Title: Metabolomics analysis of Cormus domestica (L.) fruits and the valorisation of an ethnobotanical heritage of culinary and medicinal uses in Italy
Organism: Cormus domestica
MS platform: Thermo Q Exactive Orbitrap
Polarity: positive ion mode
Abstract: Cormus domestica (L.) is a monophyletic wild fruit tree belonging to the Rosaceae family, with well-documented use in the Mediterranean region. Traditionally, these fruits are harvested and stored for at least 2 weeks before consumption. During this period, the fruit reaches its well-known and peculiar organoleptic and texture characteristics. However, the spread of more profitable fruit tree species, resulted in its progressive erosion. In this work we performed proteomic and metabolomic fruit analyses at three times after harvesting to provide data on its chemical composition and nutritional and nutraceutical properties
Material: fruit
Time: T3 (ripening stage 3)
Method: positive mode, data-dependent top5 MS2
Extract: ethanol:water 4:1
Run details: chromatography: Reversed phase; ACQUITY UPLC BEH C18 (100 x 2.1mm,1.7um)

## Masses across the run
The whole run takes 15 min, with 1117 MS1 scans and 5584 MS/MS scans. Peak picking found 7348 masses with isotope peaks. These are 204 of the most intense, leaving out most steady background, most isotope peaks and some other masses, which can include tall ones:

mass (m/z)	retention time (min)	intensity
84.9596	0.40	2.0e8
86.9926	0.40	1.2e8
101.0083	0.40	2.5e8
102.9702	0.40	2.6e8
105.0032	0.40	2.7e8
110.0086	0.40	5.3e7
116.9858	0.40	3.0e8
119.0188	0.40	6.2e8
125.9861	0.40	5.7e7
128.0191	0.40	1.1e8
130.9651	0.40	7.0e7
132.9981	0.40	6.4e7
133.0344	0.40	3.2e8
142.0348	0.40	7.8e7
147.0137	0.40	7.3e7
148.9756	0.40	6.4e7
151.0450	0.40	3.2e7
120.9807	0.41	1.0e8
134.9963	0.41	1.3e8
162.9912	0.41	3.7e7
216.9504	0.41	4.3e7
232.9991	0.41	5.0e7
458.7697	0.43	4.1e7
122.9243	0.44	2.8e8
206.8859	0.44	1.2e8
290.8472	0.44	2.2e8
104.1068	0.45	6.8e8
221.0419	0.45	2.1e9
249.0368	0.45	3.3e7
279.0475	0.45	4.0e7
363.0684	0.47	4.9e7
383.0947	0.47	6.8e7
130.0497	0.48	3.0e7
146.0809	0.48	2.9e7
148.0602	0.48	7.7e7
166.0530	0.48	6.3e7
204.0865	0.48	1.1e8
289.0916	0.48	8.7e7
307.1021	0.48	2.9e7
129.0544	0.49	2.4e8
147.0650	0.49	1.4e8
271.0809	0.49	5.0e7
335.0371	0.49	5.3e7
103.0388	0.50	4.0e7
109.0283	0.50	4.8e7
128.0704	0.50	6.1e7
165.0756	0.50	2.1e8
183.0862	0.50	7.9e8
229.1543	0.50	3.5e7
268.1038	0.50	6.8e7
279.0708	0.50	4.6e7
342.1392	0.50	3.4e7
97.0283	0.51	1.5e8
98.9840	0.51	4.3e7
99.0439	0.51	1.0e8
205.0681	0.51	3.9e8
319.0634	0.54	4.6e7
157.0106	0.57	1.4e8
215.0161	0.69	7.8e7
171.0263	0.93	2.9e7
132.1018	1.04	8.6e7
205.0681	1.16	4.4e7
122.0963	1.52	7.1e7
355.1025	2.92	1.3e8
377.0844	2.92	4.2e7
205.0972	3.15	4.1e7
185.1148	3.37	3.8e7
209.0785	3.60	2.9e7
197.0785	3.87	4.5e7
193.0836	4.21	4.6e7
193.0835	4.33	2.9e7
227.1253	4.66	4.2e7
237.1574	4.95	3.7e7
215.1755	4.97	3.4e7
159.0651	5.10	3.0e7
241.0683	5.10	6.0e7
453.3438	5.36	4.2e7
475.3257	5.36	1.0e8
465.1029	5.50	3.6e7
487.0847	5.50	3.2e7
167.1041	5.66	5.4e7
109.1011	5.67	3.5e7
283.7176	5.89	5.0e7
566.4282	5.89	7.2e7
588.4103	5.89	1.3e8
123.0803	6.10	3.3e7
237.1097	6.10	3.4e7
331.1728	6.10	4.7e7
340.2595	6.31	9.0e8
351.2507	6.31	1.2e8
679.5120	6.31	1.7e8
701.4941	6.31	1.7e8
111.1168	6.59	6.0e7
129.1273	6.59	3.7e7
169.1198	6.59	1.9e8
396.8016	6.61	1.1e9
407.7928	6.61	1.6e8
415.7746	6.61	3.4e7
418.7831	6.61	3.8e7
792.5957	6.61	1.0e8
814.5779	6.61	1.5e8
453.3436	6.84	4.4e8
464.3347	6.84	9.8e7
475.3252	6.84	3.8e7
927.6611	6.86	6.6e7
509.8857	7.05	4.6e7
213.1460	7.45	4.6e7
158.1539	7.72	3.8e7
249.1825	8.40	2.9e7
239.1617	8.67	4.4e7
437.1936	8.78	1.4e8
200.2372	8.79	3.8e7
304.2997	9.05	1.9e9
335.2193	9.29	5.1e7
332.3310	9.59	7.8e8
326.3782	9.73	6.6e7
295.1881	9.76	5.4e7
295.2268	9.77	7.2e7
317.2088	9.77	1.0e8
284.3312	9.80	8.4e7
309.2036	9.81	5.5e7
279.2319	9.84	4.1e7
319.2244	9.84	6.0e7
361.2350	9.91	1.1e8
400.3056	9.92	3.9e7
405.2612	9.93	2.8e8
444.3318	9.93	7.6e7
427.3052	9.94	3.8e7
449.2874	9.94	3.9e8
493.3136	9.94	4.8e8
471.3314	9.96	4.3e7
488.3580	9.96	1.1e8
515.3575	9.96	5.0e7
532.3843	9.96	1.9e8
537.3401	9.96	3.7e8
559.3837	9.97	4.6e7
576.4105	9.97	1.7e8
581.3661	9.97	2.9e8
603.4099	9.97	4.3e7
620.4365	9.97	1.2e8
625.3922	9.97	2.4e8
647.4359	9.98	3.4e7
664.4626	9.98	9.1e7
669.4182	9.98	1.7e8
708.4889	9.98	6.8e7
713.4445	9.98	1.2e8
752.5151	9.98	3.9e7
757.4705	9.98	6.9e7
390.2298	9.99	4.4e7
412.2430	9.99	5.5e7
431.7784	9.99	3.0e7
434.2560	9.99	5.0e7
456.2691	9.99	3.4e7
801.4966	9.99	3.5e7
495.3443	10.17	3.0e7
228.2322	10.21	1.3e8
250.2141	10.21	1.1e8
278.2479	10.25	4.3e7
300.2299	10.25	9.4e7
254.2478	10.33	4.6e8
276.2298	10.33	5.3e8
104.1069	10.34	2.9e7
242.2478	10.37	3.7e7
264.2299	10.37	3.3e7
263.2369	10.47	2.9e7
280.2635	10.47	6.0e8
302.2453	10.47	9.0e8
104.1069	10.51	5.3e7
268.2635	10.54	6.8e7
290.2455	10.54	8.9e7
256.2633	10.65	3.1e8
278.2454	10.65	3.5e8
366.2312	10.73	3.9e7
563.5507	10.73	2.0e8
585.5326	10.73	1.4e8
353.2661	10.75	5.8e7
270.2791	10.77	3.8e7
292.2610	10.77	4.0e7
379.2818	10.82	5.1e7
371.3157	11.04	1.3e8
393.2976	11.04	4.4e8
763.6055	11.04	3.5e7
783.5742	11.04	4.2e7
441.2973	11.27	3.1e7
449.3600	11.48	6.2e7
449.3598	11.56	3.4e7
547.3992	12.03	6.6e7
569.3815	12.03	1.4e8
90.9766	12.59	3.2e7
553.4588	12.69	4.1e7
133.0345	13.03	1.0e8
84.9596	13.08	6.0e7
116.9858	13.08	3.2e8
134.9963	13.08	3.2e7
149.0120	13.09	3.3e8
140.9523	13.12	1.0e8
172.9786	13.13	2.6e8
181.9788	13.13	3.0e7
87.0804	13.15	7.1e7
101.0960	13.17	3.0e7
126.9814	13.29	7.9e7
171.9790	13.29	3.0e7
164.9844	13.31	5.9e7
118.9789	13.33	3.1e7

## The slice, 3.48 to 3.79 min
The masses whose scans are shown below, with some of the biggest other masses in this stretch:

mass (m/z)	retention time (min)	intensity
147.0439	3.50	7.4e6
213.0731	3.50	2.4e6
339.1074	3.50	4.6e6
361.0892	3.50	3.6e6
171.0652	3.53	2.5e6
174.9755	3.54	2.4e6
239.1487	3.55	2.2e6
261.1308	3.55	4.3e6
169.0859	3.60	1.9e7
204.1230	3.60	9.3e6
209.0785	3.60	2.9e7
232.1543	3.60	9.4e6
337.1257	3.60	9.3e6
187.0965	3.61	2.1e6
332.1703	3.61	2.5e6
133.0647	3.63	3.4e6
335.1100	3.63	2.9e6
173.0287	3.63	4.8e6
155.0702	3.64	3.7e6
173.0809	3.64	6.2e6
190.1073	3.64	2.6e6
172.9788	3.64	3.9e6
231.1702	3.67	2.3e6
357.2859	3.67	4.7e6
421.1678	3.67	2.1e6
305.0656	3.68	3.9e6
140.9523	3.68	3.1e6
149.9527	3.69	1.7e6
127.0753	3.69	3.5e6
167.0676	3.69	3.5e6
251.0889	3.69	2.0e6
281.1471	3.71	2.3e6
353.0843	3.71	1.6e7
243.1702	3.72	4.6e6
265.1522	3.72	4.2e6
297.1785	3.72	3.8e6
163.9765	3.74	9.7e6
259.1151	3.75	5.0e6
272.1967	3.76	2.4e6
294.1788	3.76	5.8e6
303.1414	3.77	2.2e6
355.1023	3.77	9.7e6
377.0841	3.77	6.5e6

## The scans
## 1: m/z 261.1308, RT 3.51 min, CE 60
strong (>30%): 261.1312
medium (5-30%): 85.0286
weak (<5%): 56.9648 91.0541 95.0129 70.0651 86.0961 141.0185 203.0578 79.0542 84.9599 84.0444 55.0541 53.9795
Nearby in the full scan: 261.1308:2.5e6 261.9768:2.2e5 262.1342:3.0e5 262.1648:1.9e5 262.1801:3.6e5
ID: Fragments with one fitting formula: 91.0541 C7H7+, 86.0961 C5H12N+, 84.0444 C4H6NO+, 79.0542 C6H7+, 70.0651 C4H8N+, 55.0541 C4H7+. Possible markers: 91.0541 (benzyl or tropylium), 86.0961 (leucine or isoleucine immonium), 70.0651 (proline immonium).

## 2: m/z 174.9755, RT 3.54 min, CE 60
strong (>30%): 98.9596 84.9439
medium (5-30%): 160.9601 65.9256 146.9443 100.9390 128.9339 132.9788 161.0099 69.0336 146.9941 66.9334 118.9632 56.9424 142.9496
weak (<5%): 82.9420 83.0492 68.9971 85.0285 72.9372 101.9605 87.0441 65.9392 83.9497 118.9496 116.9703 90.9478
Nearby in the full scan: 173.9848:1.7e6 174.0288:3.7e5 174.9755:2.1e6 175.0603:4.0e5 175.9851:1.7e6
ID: Reads as inorganic or metal-containing ion. Confidence 0.80.

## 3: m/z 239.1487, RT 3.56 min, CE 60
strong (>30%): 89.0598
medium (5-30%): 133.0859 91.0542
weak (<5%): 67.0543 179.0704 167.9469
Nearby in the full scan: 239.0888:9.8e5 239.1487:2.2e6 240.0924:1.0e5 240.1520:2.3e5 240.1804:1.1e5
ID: Tentatively pentaethylene glycol, OCCOCCOCCOCCOCCO (C10H22O6, [M+H]+). Confidence 0.51.
Peak formulas, by exact mass:
- 67.0543 C5H7+
- 89.0598 C4H9O2+
- 91.0542 C7H7+
- 133.0859 C6H13O3+
Candidates for C10H22O6 [M+H]+, with the chance of each:
- pentaethylene glycol, OCCOCCOCCOCCOCCO, p=0.51
- something else, p=0.49

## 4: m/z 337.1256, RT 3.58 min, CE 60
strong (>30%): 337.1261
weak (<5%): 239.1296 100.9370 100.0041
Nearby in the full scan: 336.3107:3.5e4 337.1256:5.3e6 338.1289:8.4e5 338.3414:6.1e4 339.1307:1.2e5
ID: Composition C15H22NaO7+; not identified further. Another ion of the same compound would help confirm this.

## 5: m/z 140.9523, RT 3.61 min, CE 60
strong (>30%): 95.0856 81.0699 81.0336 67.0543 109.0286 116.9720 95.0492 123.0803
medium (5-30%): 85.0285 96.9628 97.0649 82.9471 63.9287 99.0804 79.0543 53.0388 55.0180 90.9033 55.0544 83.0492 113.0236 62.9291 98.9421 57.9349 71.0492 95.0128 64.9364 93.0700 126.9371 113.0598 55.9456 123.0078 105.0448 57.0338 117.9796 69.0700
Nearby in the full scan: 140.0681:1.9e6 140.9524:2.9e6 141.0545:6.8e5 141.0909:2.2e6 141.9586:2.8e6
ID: Unknown. The spectrum may be mixed.

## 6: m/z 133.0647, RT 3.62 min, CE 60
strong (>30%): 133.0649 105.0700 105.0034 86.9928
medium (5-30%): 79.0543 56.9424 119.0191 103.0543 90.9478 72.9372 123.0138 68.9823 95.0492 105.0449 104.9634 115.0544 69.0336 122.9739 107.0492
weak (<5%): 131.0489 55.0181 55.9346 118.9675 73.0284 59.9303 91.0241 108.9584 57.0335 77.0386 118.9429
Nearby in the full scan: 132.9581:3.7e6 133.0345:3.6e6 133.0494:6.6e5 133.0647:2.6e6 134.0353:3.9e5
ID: Composition C9H9O+; not identified further. The spectrum may be mixed.

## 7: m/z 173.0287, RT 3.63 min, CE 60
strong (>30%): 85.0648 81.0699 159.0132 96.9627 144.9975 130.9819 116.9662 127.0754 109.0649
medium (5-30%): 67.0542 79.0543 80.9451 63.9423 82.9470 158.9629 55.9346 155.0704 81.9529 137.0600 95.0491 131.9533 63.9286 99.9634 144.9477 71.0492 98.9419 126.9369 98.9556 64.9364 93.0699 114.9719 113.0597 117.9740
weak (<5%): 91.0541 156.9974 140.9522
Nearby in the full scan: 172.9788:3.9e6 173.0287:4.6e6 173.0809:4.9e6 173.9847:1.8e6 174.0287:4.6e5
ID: Reads as inorganic or metal-containing ion. A better scan would help confirm this. Confidence 0.78. The spectrum may be mixed.

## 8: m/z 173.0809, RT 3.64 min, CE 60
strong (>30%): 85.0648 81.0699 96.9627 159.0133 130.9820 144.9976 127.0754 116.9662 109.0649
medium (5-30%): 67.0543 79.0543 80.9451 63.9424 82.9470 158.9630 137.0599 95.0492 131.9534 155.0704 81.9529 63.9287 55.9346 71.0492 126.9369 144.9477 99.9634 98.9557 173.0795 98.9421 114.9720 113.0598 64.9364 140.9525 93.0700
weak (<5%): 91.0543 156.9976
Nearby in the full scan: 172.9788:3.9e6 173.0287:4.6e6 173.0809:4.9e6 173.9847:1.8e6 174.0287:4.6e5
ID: Tentative composition C8H13O4+. Confidence 0.56. The spectrum may be mixed.
Peak formulas, by exact mass:
- 67.0543 C5H7+
- 71.0492 C4H7O+
- 79.0543 C6H7+ loss of C2H6O4
- 81.0699 C6H9+ loss of C2H4O4
- 85.0648 C5H9O+ loss of C3H4O3
- 91.0543 C7H7+
- 93.0700 C7H9+ loss of CH4O4
- 95.0492 C6H7O+ loss of C2H6O3
- 109.0649 C7H9O+ loss of CH2O2 + H2O
- 113.0598 C6H9O2+ loss of C2H4O2
- 127.0754 C7H11O2+ loss of CH2O2
- 137.0599 C8H9O2+ loss of 2 H2O
- 155.0704 C8H11O3+ loss of H2O
- 173.0795 C8H13O4+ precursor

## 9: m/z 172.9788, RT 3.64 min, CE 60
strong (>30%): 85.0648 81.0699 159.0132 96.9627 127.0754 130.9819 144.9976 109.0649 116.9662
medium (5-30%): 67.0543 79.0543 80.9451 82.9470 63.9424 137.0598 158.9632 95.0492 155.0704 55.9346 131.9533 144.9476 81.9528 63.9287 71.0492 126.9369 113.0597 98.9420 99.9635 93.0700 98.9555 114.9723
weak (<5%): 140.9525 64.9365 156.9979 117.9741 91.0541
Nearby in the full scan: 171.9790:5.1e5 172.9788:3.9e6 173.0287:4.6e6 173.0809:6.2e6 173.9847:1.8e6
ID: Reads as inorganic or metal-containing ion. Confidence 0.80. The spectrum may be mixed.

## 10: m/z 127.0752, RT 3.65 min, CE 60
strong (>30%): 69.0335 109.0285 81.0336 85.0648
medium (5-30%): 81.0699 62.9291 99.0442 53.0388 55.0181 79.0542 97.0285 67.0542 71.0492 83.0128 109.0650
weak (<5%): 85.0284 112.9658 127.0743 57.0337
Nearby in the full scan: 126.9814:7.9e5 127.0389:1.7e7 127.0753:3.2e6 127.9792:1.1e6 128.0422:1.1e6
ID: Ion C7H11O2+, likely [M+H]+ of C7H10O2; structure open. Confidence 0.84. The spectrum may be mixed.
Peak formulas, by exact mass:
- 53.0388 C4H5+ loss of C3H6O2
- 55.0181 C3H3O+ loss of C4H8O
- 67.0542 C5H7+ loss of C2H4O2
- 69.0335 C4H5O+ loss of C3H6O
- 71.0492 C4H7O+ loss of C3H4O
- 79.0542 C6H7+ loss of CH4O2
- 81.0336 C5H5O+ loss of C2H6O
- 81.0699 C6H9+ loss of CH2O2
- 83.0128 C4H3O2+ loss of C3H8
- 85.0284 C4H5O2+ loss of C3H6
- 85.0648 C5H9O+ loss of C2H2O
- 97.0285 C5H5O2+ loss of C2H6
- 99.0442 C5H7O2+ loss of C2H4
- 109.0650 C7H9O+ loss of H2O
- 127.0743 C7H11O2+ precursor
Candidates for C7H10O2 [M+H]+, with the chance of each:
- 2-(Ethoxymethyl)furan, CCOCc1ccco1, p=0.14
- 6-oxohept-3-enal, CC(=O)CC=CCC=O, p=0.14
- 4-hydroxyhepta-3,5-dien-2-one, CC=CC(O)=CC(C)=O, p=0.12
- something else, p=0.60

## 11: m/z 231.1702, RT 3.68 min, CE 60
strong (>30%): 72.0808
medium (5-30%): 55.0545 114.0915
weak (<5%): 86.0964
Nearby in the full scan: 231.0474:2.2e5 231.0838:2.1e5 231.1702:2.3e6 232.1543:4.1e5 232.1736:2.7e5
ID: Tentatively Valylleucine, CC(C)CC(NC(=O)C(N)C(C)C)C(=O)O or a related isomer (C11H22N2O3, [M+H]+). Confidence 0.58. Likely class: Carboxylic acids and derivatives.
Peak formulas, by exact mass:
- 55.0545 C4H7+
- 72.0808 C4H10N+
- 86.0964 C5H12N+
- 114.0915 C6H12NO+

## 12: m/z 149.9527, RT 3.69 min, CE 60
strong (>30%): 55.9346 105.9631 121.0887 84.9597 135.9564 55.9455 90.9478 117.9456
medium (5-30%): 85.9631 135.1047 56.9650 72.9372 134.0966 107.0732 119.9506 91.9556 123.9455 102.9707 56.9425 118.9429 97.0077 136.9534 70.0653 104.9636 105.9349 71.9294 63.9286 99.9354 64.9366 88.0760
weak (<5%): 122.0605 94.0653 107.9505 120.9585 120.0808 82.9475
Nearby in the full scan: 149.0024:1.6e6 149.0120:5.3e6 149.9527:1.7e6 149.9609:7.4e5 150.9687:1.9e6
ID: Reads as inorganic or metal-containing ion. Confidence 0.80. The spectrum may be mixed.

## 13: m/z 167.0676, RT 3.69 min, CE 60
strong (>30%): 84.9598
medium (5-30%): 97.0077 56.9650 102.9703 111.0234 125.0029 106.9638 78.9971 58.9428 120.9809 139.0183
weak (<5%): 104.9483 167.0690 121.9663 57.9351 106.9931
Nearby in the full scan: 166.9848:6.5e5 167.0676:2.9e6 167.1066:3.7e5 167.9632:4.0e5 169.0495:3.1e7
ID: Composition C7H12NaO3+; not identified further. Another ion of the same compound would help confirm this. Much of the strong signal is not assigned to this ion.

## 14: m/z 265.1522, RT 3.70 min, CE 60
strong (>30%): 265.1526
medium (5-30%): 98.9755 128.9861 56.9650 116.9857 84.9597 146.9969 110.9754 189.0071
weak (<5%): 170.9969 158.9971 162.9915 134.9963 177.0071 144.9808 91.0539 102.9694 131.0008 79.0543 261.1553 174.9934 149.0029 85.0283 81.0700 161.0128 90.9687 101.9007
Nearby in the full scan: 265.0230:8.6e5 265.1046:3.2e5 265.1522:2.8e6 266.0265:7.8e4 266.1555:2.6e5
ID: Composition C12H22N2NaO3+; not identified further. Another ion of the same compound would help confirm this.

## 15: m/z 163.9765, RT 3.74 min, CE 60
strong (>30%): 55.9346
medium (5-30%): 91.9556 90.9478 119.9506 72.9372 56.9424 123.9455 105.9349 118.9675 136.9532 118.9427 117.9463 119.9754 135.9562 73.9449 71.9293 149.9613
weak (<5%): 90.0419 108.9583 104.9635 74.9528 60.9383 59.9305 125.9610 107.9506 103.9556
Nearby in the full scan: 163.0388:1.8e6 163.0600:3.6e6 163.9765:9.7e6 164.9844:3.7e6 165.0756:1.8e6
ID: Reads as inorganic or metal-containing ion. Confidence 0.80.

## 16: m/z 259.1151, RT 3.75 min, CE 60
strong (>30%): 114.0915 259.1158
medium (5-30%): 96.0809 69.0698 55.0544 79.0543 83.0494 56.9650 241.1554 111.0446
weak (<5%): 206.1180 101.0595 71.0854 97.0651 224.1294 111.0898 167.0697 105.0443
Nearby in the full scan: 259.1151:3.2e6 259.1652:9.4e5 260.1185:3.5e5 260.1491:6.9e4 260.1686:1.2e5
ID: Fragments with one fitting formula: 114.0915 C6H12NO+, 96.0809 C6H10N+, 83.0494 C5H7O+, 79.0543 C6H7+, 69.0698 C5H9+, 55.0544 C4H7+.

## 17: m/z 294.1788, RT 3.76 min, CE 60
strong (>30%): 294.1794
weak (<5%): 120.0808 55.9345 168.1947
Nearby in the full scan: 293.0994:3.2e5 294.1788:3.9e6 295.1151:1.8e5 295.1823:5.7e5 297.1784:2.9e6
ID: Composition C13H25N3NaO3+; not identified further. Another ion of the same compound would help confirm this.

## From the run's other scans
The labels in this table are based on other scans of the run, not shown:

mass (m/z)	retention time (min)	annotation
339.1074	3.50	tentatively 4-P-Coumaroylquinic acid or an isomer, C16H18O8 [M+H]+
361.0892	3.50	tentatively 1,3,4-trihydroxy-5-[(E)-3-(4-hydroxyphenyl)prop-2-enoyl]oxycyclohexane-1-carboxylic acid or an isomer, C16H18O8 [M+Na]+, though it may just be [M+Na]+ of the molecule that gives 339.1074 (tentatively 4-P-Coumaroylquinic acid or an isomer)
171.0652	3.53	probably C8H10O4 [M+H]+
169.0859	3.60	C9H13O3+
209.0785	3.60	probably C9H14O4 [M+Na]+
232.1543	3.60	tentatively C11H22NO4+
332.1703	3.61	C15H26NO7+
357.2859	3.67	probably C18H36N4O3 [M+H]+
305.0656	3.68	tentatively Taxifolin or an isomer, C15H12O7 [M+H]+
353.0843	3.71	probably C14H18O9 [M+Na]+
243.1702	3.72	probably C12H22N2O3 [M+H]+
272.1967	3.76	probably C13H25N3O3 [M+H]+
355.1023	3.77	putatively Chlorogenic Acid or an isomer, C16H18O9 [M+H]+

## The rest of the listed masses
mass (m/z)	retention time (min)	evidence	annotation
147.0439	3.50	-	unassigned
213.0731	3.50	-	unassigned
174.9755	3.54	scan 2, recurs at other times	probably an inorganic or metal-containing ion (perhaps background, or a peak's tail)
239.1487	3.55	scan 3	tentatively pentaethylene glycol, C10H22O6 [M+H]+, usually a lab contaminant
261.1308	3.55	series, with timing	probably [M+Na]+ of the molecule that gives 239.1487 (tentatively pentaethylene glycol), usually a lab contaminant
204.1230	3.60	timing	probably [M+NH4]+ of the molecule that gives 209.0785 (C9H14O4)
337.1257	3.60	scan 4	probably C15H22NaO7+
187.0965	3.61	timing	probably [M+H]+ of the molecule that gives 209.0785 (C9H14O4)
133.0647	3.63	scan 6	probably C9H9O+ (the spectrum may be mixed)
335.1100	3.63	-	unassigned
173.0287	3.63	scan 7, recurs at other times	probably an inorganic or metal-containing ion (perhaps background, or a peak's tail)
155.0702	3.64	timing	probably [M+H-H2O]+ of the molecule that gives 173.0809 (tentatively C8H12O4)
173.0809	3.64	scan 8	tentatively C8H13O4+ (the spectrum may be mixed), which with 190.1073 and 155.0702 fits [M+H]+ of C8H12O4
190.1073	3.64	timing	probably [M+NH4]+ of the molecule that gives 173.0809 (tentatively C8H12O4)
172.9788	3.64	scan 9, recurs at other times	probably an inorganic or metal-containing ion (perhaps background, or a peak's tail)
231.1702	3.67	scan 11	tentatively Valylleucine or an isomer, C11H22N2O3 [M+H]+
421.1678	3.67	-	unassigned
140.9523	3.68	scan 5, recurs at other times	unassigned (perhaps background, or a peak's tail)
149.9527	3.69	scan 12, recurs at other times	probably an inorganic or metal-containing ion (perhaps background, or a peak's tail)
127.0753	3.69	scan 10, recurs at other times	probably C7H10O2 [M+H]+ (the spectrum may be mixed) (perhaps background, or a peak's tail)
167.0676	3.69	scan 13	probably C7H12NaO3+ (the spectrum may be mixed)
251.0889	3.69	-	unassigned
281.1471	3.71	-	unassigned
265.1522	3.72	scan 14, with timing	probably [M+Na]+ of the molecule that gives 243.1702 (C12H22N2O3)
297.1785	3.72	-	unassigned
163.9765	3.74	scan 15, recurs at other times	probably an inorganic or metal-containing ion (perhaps background, or a peak's tail)
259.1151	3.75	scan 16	unassigned
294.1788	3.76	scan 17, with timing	probably [M+Na]+ of the molecule that gives 272.1967 (C13H25N3O3)
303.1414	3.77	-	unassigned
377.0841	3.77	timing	probably [M+Na]+ of the molecule that gives 355.1023 (putatively Chlorogenic Acid or an isomer)

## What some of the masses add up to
- At 3.55 min, 2 masses probably come from one molecule, tentatively pentaethylene glycol (C10H22O6), usually a lab contaminant: 239.1487 [M+H]+ and 261.1308 [M+Na]+.
- At 3.60 min, 3 masses probably come from one molecule, C9H14O4: 209.0785 [M+Na]+, 187.0965 [M+H]+ and 204.1230 [M+NH4]+.
- At 3.64 min, 3 masses probably come from one molecule, C8H12O4: 173.0809 [M+H]+, 190.1073 [M+NH4]+ and 155.0702 [M+H-H2O]+.
- At 3.72 min, 2 masses probably come from one molecule, C12H22N2O3: 243.1702 [M+H]+ and 265.1522 [M+Na]+.
- At 3.76 min, 2 masses probably come from one molecule, C13H25N3O3: 272.1967 [M+H]+ and 294.1788 [M+Na]+.
- At 3.77 min, 2 masses probably come from one molecule, putatively Chlorogenic Acid or an isomer (C16H18O9): 355.1023 [M+H]+ and 377.0841 [M+Na]+.